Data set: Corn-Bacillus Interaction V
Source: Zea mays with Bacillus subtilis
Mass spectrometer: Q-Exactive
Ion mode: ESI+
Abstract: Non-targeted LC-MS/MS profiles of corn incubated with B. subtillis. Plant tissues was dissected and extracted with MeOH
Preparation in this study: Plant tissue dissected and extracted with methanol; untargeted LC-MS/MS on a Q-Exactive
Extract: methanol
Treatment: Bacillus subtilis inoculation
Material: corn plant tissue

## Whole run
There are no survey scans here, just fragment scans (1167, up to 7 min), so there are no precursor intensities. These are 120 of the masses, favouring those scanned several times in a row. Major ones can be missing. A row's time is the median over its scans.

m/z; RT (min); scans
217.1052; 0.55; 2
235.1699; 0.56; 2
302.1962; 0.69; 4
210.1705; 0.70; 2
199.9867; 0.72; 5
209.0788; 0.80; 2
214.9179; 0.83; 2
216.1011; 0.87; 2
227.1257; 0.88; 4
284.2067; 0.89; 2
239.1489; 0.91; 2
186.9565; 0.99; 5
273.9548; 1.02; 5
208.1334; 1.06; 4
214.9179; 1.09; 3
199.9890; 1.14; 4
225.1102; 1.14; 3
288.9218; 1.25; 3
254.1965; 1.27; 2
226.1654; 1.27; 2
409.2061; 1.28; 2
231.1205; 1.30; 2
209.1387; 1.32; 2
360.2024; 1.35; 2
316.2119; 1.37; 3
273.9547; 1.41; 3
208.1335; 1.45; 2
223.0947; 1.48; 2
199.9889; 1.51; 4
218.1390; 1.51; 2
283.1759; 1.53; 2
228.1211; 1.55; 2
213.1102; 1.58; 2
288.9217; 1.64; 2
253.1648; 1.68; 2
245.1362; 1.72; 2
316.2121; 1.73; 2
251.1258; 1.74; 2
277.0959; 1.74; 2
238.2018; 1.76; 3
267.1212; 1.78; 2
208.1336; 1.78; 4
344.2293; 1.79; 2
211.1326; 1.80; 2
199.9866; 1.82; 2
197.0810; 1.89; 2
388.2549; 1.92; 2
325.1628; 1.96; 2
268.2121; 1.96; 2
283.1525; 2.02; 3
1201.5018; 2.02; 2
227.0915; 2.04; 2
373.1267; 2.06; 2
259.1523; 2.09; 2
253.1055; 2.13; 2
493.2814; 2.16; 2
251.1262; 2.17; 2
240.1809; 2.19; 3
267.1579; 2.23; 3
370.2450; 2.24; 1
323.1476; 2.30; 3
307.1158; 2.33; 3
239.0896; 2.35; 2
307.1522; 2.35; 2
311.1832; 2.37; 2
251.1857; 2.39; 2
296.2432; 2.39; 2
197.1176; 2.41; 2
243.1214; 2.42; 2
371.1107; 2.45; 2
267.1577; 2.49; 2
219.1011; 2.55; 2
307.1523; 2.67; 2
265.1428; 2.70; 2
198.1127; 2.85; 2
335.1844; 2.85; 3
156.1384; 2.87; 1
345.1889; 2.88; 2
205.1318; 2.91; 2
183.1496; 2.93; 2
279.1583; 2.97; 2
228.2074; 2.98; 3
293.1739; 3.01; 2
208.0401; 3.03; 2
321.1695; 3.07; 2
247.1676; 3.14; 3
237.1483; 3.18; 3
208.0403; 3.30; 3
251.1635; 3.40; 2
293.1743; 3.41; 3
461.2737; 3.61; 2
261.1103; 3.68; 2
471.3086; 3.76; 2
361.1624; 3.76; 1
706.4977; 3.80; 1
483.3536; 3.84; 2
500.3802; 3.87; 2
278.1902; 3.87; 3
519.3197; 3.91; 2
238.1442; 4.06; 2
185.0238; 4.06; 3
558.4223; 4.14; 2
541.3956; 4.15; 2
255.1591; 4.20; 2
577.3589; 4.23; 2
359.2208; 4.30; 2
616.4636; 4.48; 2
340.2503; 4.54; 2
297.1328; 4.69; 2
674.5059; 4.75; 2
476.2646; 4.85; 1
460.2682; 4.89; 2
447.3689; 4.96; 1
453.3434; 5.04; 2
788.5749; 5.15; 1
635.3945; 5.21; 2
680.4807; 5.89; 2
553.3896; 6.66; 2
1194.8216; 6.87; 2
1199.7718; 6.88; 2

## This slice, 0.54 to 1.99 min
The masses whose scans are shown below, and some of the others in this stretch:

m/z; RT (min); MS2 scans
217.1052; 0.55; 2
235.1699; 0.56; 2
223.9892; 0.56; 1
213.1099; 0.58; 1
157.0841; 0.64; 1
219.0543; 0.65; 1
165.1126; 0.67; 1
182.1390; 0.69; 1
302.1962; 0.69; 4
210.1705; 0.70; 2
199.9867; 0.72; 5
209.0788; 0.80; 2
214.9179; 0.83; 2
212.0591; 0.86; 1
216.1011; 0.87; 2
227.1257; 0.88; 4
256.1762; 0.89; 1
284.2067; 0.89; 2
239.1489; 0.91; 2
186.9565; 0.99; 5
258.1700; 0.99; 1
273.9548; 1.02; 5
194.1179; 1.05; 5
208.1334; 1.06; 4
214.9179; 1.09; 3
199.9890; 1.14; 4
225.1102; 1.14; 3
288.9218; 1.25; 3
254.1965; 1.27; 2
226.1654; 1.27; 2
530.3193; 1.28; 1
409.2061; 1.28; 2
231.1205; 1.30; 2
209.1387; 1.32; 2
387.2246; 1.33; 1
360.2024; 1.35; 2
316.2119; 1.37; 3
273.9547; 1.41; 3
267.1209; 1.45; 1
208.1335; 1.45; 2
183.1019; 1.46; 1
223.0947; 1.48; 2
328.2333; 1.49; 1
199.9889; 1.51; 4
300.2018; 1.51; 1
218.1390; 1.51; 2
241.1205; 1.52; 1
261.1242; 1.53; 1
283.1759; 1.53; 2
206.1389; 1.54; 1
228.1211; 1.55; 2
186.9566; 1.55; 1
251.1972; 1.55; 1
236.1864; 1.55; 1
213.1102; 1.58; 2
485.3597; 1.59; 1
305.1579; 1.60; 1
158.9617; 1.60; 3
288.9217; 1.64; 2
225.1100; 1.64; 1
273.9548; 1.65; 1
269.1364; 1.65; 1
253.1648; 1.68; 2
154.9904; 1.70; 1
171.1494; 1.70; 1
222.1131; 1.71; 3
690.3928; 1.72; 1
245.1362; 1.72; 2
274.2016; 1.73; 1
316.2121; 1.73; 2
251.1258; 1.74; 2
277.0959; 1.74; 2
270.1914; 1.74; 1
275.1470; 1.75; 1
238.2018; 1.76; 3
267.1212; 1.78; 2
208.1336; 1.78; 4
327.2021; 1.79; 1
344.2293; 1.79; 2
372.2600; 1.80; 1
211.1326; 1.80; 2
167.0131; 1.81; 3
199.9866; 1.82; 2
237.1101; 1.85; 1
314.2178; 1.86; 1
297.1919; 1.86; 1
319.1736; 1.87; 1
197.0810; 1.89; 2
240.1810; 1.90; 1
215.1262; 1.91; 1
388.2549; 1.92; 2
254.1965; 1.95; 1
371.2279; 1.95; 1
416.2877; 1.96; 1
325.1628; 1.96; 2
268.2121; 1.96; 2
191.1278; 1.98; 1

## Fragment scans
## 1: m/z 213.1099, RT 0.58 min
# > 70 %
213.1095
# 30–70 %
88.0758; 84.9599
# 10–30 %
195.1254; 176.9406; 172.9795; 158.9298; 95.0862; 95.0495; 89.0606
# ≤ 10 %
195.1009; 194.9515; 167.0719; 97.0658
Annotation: Best ion formula, uncertain: C9H18NaO4+. This spectrum alone may not be enough to confirm it.

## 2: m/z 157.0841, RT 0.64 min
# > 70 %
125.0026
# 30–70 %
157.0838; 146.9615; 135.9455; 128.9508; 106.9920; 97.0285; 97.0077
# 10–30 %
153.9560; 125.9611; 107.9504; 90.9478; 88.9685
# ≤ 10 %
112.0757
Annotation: Best ion formula, uncertain: C6H14NaO3+. This spectrum alone may not be enough to confirm it. Some main peaks are unassigned, so the spectrum may be mixed.

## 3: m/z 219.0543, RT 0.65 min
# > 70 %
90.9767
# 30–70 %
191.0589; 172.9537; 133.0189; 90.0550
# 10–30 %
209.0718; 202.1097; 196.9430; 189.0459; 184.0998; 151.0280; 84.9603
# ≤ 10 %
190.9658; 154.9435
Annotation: Precursor loses CO to 191.0589. Low-mass fragments fit 90.0550 C3H8NO2+. No formula scored well. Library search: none.

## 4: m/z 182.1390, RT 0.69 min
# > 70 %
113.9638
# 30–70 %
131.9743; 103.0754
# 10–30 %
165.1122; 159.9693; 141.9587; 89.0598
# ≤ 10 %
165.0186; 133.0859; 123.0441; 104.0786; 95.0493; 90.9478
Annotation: Ion formula C7H20NO4+; adduct and structure open. Some main peaks are unassigned, so the spectrum may be mixed.

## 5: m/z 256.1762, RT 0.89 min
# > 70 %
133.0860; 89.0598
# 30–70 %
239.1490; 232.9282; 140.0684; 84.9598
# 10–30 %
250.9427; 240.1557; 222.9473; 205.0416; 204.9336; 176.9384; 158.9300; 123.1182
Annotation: [M+NH4]+ of C10H22O6, probably pentaethylene glycol, OCCOCCOCCOCCOCCO.

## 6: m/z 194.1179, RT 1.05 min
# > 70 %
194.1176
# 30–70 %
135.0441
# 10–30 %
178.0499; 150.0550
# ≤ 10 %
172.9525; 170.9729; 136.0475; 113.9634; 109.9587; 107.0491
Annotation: Ion formula C11H16NO2+; adduct and structure open.
Assigned peaks:
107.0491 = C7H7O+
135.0441 = C8H7O2+
150.0550 = C8H8NO2+
194.1176 = C11H16NO2+ precursor

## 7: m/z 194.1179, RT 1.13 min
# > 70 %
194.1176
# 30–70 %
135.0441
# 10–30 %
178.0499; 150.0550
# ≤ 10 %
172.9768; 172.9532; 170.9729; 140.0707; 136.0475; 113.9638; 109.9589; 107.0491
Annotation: Ion formula C11H16NO2+; adduct and structure open.
Assigned peaks:
107.0491 = C7H7O+
135.0441 = C8H7O2+
150.0550 = C8H8NO2+
194.1176 = C11H16NO2+ precursor

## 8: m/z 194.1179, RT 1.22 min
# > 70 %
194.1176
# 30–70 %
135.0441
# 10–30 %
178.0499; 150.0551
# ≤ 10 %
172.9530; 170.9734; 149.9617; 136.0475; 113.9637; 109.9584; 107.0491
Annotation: Ion formula C11H16NO2+; adduct and structure open.
Assigned peaks:
107.0491 = C7H7O+
135.0441 = C8H7O2+
150.0551 = C8H8NO2+
194.1176 = C11H16NO2+ precursor

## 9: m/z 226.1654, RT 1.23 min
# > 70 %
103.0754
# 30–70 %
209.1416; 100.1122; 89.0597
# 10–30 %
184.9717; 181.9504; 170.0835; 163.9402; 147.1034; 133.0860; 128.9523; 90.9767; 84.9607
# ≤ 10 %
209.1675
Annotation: Ion formula C9H24NO5+; adduct and structure open.
Assigned peaks:
89.0597 = C4H9O2+
103.0754 = C5H11O2+
133.0860 = C6H13O3+

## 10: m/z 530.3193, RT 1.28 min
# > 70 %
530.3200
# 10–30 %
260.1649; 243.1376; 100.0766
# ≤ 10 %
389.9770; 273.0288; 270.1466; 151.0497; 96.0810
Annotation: Low-mass fragments fit 100.0766 C5H10NO+, 96.0810 C6H10N+. No formula scored well. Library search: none.

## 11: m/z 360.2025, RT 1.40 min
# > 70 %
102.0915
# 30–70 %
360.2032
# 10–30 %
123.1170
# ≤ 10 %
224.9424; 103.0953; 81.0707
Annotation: Likely formula C17H29NO7 ([M+H]+, ion C17H30NO7+).
Ranked candidates for C17H29NO7 [M+H]+:
13% CC1(C)CC(OC(=O)CC(CC(=O)O)C(=O)O)CC(C)(C)N1CCO (in silico)
87% something else
Assigned peaks:
102.0915 = C5H12NO+
123.1170 = C9H15+
360.2032 = C17H30NO7+ precursor

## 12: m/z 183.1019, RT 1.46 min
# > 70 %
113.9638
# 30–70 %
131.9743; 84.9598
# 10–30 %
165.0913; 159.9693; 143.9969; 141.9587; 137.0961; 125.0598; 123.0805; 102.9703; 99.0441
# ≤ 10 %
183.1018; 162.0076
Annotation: Best ion formula, uncertain: C10H15O3+. Some main peaks are unassigned, so the spectrum may be mixed.

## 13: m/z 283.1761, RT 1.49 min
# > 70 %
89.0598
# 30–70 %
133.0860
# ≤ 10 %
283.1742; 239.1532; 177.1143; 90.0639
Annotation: [M+H]+ of Hexaethylene glycol (C12H26O7); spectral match. OCCOCCOCCOCCOCCOCCO.
Assigned peaks:
89.0598 = C4H9O2+ (piece *CCOCCO)
133.0860 = C6H13O3+ (piece *CCOCCOCCO)
283.1742 = C12H27O7+ precursor

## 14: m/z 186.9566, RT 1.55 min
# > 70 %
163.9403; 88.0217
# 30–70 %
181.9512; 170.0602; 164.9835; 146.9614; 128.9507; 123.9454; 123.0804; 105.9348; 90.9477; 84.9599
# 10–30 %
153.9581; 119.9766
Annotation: Reads as inorganic or metal-containing ion.

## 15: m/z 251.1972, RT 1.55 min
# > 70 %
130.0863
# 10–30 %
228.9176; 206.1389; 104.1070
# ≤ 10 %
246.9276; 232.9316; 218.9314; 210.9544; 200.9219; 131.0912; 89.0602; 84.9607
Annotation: Precursor loses C2H7N to 206.1389. Low-mass fragments fit 104.1070 C5H14NO+. Ranked ion formulas (unconfirmed): C11H27N2O4+, score 0.13. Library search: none.

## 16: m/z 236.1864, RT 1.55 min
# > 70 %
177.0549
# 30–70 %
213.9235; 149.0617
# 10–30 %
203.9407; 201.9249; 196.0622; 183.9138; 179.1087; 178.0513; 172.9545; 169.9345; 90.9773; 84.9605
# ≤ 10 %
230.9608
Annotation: No formula scored well. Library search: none.

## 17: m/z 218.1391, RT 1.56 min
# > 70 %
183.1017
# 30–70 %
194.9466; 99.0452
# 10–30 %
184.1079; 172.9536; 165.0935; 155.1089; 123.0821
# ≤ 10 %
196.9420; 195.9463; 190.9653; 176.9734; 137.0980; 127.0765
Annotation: Ion formula C10H20NO4+; adduct and structure open. This scan alone may not settle the call.

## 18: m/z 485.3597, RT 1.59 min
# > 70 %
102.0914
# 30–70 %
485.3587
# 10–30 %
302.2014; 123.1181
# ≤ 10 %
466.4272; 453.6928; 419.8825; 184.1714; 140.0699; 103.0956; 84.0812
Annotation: [M+H]+ of C26H48N2O6, probably CC1(C)CC(OC(=O)CCC(=O)OC2CC(C)(C)N(CCO)C(C)(C)C2)CC(C)(C)N1CCO. Likely class: Piperidines.
Ranked candidates for C26H48N2O6 [M+H]+:
71% CC1(C)CC(OC(=O)CCC(=O)OC2CC(C)(C)N(CCO)C(C)(C)C2)CC(C)(C)N1CCO
4% CCON1C(C)(C)CC(OC(=O)CCC(=O)OC2CC(C)(C)N(OCC)C(C)(C)C2)CC1(C)C
25% something else
Assigned peaks:
102.0914 = C5H12NO+
123.1181 = C9H15+
140.0699 = C7H10NO2+
485.3587 = C26H49N2O6+ precursor

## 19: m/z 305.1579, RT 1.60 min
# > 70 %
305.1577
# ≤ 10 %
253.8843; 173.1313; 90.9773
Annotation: Comes out with scan 13, and together they fit one molecule, C12H26O7, as [M+H]+ there and [M+Na]+ here. The ion is then C12H26NaO7+.

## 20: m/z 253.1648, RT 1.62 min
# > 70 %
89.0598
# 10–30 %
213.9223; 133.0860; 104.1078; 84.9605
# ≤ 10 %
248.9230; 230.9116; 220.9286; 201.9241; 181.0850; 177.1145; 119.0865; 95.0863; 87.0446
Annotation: Likely formula C11H24O6 ([M+H]+, ion C11H25O6+).
Ranked candidates for C11H24O6 [M+H]+:
16% 2,5,8,11,14-Pentaoxahexadecan-16-ol, COCCOCCOCCOCCOCCO
84% something else
Assigned peaks:
87.0446 = C4H7O2+
89.0598 = C4H9O2+
95.0863 = C7H11+
133.0860 = C6H13O3+

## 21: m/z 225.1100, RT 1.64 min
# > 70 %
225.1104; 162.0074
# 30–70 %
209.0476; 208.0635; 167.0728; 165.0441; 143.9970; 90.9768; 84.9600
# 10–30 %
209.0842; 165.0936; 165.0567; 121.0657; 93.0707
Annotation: Best ion formula, uncertain: C10H18NaO4+. This scan alone may not settle the call. Some main peaks are unassigned, so the spectrum may be mixed.

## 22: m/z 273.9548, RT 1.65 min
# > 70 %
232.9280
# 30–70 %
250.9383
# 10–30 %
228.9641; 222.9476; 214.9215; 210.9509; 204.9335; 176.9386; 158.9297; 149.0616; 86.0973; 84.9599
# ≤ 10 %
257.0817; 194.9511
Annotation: Reads as inorganic or metal-containing ion.

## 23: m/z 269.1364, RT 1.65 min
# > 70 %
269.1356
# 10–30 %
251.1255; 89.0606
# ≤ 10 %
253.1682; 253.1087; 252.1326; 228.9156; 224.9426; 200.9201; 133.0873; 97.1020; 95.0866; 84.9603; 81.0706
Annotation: Best ion formula, uncertain: C12H22NaO5+.
Assigned peaks:
81.0706 = C6H9+
89.0606 = C4H9O2+
95.0866 = C7H11+
97.1020 = C7H13+
251.1255 = C12H20NaO4+
269.1356 = C12H22NaO5+ precursor

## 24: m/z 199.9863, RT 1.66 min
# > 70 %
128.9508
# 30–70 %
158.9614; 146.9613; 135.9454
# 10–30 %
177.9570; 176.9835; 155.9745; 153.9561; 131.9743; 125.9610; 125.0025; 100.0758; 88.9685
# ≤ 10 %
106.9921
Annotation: Reads as inorganic or metal-containing ion.

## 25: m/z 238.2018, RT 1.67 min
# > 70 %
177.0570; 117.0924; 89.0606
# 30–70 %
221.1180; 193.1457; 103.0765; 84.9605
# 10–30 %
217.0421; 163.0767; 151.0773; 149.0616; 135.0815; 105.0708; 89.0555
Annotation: No formula scored well. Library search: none.

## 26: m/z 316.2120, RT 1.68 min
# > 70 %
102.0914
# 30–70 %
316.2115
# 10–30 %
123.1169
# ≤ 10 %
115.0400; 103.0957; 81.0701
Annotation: Likely formula C16H29NO5 ([M+H]+, ion C16H30NO5+). Likely class: Fatty Acyls.
Ranked candidates for C16H29NO5 [M+H]+:
11% COC(=O)CCC(=O)OCCN1C(C)(C)CC(O)CC1(C)C
3% CC1(C)CC(OC(=O)CCCC(=O)O)CC(C)(C)N1CCO (in silico)
3% COC(=O)CCC(=O)OC1CC(C)(C)N(CCO)C(C)(C)C1 (in silico)
83% something else
Assigned peaks:
81.0701 = C6H9+
102.0914 = C5H12NO+
115.0400 = C5H7O3+
123.1169 = C9H15+
316.2115 = C16H30NO5+ precursor

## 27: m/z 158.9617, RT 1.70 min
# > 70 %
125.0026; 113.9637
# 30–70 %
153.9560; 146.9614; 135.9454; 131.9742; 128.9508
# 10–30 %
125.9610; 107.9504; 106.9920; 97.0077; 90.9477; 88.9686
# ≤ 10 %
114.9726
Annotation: Reads as salt cluster ion.

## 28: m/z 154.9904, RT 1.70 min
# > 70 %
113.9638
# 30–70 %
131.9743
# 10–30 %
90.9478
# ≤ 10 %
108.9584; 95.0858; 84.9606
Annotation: Reads as iron adduct ion (FeC4H7N2O+).

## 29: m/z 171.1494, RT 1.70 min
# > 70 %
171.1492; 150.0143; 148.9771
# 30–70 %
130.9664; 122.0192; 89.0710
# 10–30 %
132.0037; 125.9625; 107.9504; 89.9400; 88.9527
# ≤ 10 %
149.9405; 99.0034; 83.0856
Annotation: Best ion formula, uncertain: C9H19N2O+. This spectrum alone may not be enough to confirm it. Some main peaks are unassigned, so the spectrum may be mixed.

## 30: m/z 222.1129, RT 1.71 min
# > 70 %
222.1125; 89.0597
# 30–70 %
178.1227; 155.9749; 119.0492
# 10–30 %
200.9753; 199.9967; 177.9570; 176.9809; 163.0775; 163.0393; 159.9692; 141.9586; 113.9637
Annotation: Likely formula C12H15NO3 ([M+H]+, ion C12H16NO3+). This scan alone may not settle the call.
Assigned peaks:
119.0492 = C8H7O+
163.0393 = C9H7O3+
178.1227 = C11H16NO+
222.1125 = C12H16NO3+ precursor

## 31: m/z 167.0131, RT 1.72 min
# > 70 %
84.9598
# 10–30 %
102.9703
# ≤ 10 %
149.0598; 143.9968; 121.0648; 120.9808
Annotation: Reads as inorganic or metal-containing ion.

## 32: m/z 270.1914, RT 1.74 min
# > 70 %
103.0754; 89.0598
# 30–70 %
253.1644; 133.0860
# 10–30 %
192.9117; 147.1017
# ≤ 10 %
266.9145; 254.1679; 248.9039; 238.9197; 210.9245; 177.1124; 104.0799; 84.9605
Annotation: Elutes with scan 20, and the two masses fit one molecule, C11H24O6, as [M+H]+ there and [M+NH4]+ here. [M+NH4]+ of C11H24O6, probably 2,5,8,11,14-Pentaoxahexadecan-16-ol, COCCOCCOCCOCCOCCO.
Ranked candidates for C11H24O6 [M+NH4]+:
79% 2,5,8,11,14-Pentaoxahexadecan-16-ol, COCCOCCOCCOCCOCCO
21% something else
Assigned peaks:
89.0598 = C4H9O2+
103.0754 = C5H11O2+ (piece *CCOCCOC)
133.0860 = C6H13O3+
147.1017 = C7H15O3+ (piece *CCOCCOCCOC)
177.1124 = C8H17O4+
253.1644 = C11H25O6+

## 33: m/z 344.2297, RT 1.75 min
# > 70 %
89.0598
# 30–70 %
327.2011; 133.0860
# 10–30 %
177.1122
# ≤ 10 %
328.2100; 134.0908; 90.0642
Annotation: [M+NH4]+ of C14H30O8: heptaethylene glycol, OCCOCCOCCOCCOCCOCCOCCO. Likely class: Organooxygen compounds.
Ranked candidates for C14H30O8 [M+NH4]+:
96% heptaethylene glycol, OCCOCCOCCOCCOCCOCCOCCO
4% something else
Assigned peaks:
89.0598 = C4H9O2+ (piece *CCOCCO)
133.0860 = C6H13O3+ (piece *CCOCCOCCO)
177.1122 = C8H17O4+ (piece *CCOCCOCCOCCO)
327.2011 = C14H31O8+

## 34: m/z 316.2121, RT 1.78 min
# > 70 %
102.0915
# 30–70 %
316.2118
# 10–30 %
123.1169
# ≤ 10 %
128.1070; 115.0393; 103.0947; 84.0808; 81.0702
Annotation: Likely formula C16H29NO5 ([M+H]+, ion C16H30NO5+). Likely class: Fatty Acyls.
Ranked candidates for C16H29NO5 [M+H]+:
11% COC(=O)CCC(=O)OCCN1C(C)(C)CC(O)CC1(C)C
3% CC1(C)CC(OC(=O)CCCC(=O)O)CC(C)(C)N1CCO (in silico)
3% COC(=O)CCC(=O)OC1CC(C)(C)N(CCO)C(C)(C)C1 (in silico)
83% something else
Assigned peaks:
81.0702 = C6H9+
102.0915 = C5H12NO+
123.1169 = C9H15+
316.2118 = C16H30NO5+ precursor

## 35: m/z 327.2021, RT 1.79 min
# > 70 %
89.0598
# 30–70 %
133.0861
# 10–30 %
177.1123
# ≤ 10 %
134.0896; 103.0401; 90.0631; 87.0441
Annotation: Comes out with scan 33, and together they fit one molecule, C14H30O8, as [M+NH4]+ there and [M+H]+ here. [M+H]+ of C14H30O8: heptaethylene glycol, OCCOCCOCCOCCOCCOCCOCCO. Likely class: Organooxygen compounds.
Ranked candidates for C14H30O8 [M+H]+:
99% heptaethylene glycol, OCCOCCOCCOCCOCCOCCOCCO
1% something else
Assigned peaks:
89.0598 = C4H9O2+ (piece *CCOCCO)
133.0861 = C6H13O3+ (piece *CCOCCOCCO)
177.1123 = C8H17O4+ (piece *CCOCCOCCOCCO)

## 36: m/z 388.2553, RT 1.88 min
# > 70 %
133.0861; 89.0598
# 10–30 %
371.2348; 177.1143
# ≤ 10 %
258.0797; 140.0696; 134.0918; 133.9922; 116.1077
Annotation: Ion formula C16H38NO9+; adduct and structure open.
Assigned peaks:
89.0598 = C4H9O2+
133.0861 = C6H13O3+
177.1143 = C11H15NO+•

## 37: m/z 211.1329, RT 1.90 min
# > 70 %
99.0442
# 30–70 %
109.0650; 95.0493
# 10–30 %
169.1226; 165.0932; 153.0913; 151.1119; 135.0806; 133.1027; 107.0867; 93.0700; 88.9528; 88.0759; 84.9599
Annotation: Ion formula C12H19O3+; adduct and structure open.
Assigned peaks:
93.0700 = C7H9+
95.0493 = C6H7O+
99.0442 = C5H7O2+
107.0867 = C8H11+
109.0650 = C7H9O+
135.0806 = C9H11O+
151.1119 = C10H15O+
153.0913 = C9H13O2+
169.1226 = C10H17O2+

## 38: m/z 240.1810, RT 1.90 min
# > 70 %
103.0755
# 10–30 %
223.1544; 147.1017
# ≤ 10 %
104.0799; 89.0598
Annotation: [M+NH4]+ of C10H22O5: Tetraglyme, COCCOCCOCCOCCOC. Likely class: Organooxygen compounds.
Ranked candidates for C10H22O5 [M+NH4]+:
97% Tetraglyme, COCCOCCOCCOCCOC
3% something else
Assigned peaks:
103.0755 = C5H11O2+ (piece *CCOCCOC)
147.1017 = C7H15O3+ (piece *CCOCCOCCOC)
223.1544 = C10H23O5+

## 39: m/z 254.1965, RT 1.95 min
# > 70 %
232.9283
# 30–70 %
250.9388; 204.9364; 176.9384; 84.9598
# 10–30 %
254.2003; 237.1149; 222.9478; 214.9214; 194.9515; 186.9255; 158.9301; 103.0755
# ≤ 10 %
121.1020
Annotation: Low-mass fragments fit 121.1020 C9H13+. No formula scored well. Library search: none.

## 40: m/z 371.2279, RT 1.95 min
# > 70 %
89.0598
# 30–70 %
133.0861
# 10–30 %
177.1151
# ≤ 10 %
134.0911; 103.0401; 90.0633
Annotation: [M+H]+ of C16H34O9: Octaethylene glycol, OCCOCCOCCOCCOCCOCCOCCOCCO. Likely class: Organooxygen compounds.
Ranked candidates for C16H34O9 [M+H]+:
92% Octaethylene glycol, OCCOCCOCCOCCOCCOCCOCCOCCO
8% something else
Assigned peaks:
89.0598 = C4H9O2+ (piece *CCOCCO)
133.0861 = C6H13O3+ (piece *CCOCCOCCO)

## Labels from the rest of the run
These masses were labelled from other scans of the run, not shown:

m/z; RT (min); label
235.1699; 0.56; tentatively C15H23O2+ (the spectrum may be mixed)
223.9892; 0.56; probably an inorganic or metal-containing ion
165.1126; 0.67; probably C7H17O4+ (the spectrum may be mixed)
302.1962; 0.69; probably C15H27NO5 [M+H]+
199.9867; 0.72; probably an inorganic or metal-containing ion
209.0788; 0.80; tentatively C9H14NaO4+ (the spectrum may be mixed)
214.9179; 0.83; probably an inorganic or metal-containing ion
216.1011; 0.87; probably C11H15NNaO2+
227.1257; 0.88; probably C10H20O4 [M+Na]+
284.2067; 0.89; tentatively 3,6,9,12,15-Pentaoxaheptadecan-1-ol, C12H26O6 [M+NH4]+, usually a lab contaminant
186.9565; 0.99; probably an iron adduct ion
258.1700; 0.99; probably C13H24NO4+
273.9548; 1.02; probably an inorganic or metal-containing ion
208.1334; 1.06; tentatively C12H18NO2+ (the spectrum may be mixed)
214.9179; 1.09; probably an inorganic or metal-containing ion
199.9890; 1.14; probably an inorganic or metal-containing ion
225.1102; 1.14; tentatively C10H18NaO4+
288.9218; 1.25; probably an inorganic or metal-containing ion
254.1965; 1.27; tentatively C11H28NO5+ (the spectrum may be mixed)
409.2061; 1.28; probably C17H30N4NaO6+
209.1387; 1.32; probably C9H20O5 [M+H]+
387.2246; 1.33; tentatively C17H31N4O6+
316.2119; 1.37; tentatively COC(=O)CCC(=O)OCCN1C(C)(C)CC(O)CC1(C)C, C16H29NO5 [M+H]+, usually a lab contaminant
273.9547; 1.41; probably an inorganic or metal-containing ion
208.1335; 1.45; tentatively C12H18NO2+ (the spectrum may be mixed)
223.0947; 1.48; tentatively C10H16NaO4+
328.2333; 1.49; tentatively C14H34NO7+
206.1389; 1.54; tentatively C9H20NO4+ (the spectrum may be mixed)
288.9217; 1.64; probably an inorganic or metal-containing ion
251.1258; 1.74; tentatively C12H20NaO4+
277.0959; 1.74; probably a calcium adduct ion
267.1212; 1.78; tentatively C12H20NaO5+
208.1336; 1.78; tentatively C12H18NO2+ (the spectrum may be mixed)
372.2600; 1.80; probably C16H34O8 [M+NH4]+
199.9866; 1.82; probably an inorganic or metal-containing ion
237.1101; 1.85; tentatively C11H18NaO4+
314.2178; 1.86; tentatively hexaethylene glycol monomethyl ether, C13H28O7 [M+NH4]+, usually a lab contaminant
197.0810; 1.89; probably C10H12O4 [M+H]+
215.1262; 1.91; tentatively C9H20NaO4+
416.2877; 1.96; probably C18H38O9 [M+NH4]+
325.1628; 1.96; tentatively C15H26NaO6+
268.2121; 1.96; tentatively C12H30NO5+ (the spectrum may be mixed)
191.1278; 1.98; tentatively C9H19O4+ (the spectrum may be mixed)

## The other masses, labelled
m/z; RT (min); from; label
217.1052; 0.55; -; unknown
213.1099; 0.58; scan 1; tentatively C9H18NaO4+
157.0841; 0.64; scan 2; tentatively C6H14NaO3+ (the spectrum may be mixed)
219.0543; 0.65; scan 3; unknown
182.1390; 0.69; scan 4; probably C7H20NO4+ (the spectrum may be mixed)
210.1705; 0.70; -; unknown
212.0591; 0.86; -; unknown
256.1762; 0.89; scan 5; likely pentaethylene glycol, C10H22O6 [M+NH4]+, usually a lab contaminant
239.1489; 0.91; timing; probably [M+H]+ of the molecule that gives 256.1762 (likely pentaethylene glycol), usually a lab contaminant
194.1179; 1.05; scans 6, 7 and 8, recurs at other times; C11H16NO2+ (perhaps background, or a peak's tail)
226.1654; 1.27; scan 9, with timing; probably [M+NH4]+ of the molecule that gives 209.1387 (C9H20O5)
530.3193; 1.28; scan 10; unknown
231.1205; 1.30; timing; probably [M+Na]+ of the molecule that gives 209.1387 (C9H20O5)
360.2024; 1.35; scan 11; probably C17H29NO7 [M+H]+
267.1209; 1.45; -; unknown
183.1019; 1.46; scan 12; tentatively C10H15O3+ (the spectrum may be mixed)
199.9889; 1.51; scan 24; probably an inorganic or metal-containing ion
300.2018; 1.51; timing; probably [M+NH4]+ of the molecule that gives 283.1759 (putatively Hexaethylene glycol), usually a lab contaminant
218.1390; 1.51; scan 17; probably C10H20NO4+
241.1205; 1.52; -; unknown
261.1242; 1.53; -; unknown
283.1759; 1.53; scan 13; putatively Hexaethylene glycol, C12H26O7 [M+H]+, usually a lab contaminant
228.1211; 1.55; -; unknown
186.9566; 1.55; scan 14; probably an inorganic or metal-containing ion
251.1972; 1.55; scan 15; unknown
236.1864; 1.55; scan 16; unknown
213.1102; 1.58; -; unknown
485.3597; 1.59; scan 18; likely CC1(C)CC(OC(=O)CCC(=O)OC2CC(C)(C)N(CCO)C(C)(C)C2)CC(C)(C)N1CCO, C26H48N2O6 [M+H]+, usually a lab contaminant
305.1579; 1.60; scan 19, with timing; probably [M+Na]+ of the molecule that gives 283.1759 (putatively Hexaethylene glycol), usually a lab contaminant
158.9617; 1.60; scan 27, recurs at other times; probably a salt cluster ion (perhaps background, or a peak's tail)
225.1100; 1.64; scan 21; tentatively C10H18NaO4+ (the spectrum may be mixed)
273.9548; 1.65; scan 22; probably an inorganic or metal-containing ion
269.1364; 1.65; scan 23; tentatively C12H22NaO5+
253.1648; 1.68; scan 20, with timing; probably [M+H]+ of the molecule that gives 270.1914 (likely 2,5,8,11,14-Pentaoxahexadecan-16-ol), usually a lab contaminant
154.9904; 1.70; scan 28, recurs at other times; probably an iron adduct ion (perhaps background, or a peak's tail)
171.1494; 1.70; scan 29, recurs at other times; tentatively C9H19N2O+ (the spectrum may be mixed) (perhaps background, or a peak's tail)
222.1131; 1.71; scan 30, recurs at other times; probably C12H15NO3 [M+H]+ (perhaps background, or a peak's tail)
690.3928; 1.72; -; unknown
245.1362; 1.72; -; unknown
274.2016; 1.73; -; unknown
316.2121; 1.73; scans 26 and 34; probably C16H29NO5 [M+H]+
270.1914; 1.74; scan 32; likely 2,5,8,11,14-Pentaoxahexadecan-16-ol, C11H24O6 [M+NH4]+, usually a lab contaminant
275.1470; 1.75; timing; probably [M+Na]+ of the molecule that gives 270.1914 (likely 2,5,8,11,14-Pentaoxahexadecan-16-ol), usually a lab contaminant
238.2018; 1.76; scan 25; unknown
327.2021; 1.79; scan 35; heptaethylene glycol, C14H30O8 [M+H]+, usually a lab contaminant
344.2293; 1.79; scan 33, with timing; probably [M+NH4]+ of the molecule that gives 327.2021 (heptaethylene glycol), usually a lab contaminant
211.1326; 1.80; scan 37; C12H19O3+
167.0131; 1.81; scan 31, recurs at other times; probably an inorganic or metal-containing ion (perhaps background, or a peak's tail)
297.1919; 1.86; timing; probably [M+H]+ of the molecule that gives 314.2178 (tentatively hexaethylene glycol monomethyl ether), usually a lab contaminant
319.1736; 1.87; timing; probably [M+Na]+ of the molecule that gives 314.2178 (tentatively hexaethylene glycol monomethyl ether), usually a lab contaminant
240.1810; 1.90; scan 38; Tetraglyme, C10H22O5 [M+NH4]+, usually a lab contaminant
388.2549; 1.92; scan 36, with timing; probably [M+NH4]+ of the molecule that gives 371.2279 (Octaethylene glycol), usually a lab contaminant
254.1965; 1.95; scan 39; unknown
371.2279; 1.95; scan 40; Octaethylene glycol, C16H34O9 [M+H]+, usually a lab contaminant

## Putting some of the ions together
- At 0.89 min, 2 masses probably come from one molecule, likely pentaethylene glycol (C10H22O6), usually a lab contaminant: 256.1762 [M+NH4]+ and 239.1489 [M+H]+.
- At 1.32 min, 3 masses probably come from one molecule, C9H20O5: 209.1387 [M+H]+, 231.1205 [M+Na]+ and 226.1654 [M+NH4]+.
- At 1.53 min, 3 masses probably come from one molecule, putatively Hexaethylene glycol (C12H26O7), usually a lab contaminant: 283.1759 [M+H]+, 305.1579 [M+Na]+ and 300.2018 [M+NH4]+.
- At 1.74 min, 3 masses probably come from one molecule, likely 2,5,8,11,14-Pentaoxahexadecan-16-ol (C11H24O6), usually a lab contaminant: 270.1914 [M+NH4]+, 253.1648 [M+H]+ and 275.1470 [M+Na]+.
- At 1.79 min, 2 masses probably come from one molecule, heptaethylene glycol (C14H30O8), usually a lab contaminant: 327.2021 [M+H]+ and 344.2293 [M+NH4]+.
- At 1.86 min, 3 masses probably come from one molecule, tentatively hexaethylene glycol monomethyl ether (C13H28O7), usually a lab contaminant: 314.2178 [M+NH4]+, 297.1919 [M+H]+ and 319.1736 [M+Na]+.
- At 1.95 min, 2 masses probably come from one molecule, Octaethylene glycol (C16H34O9), usually a lab contaminant: 371.2279 [M+H]+ and 388.2549 [M+NH4]+.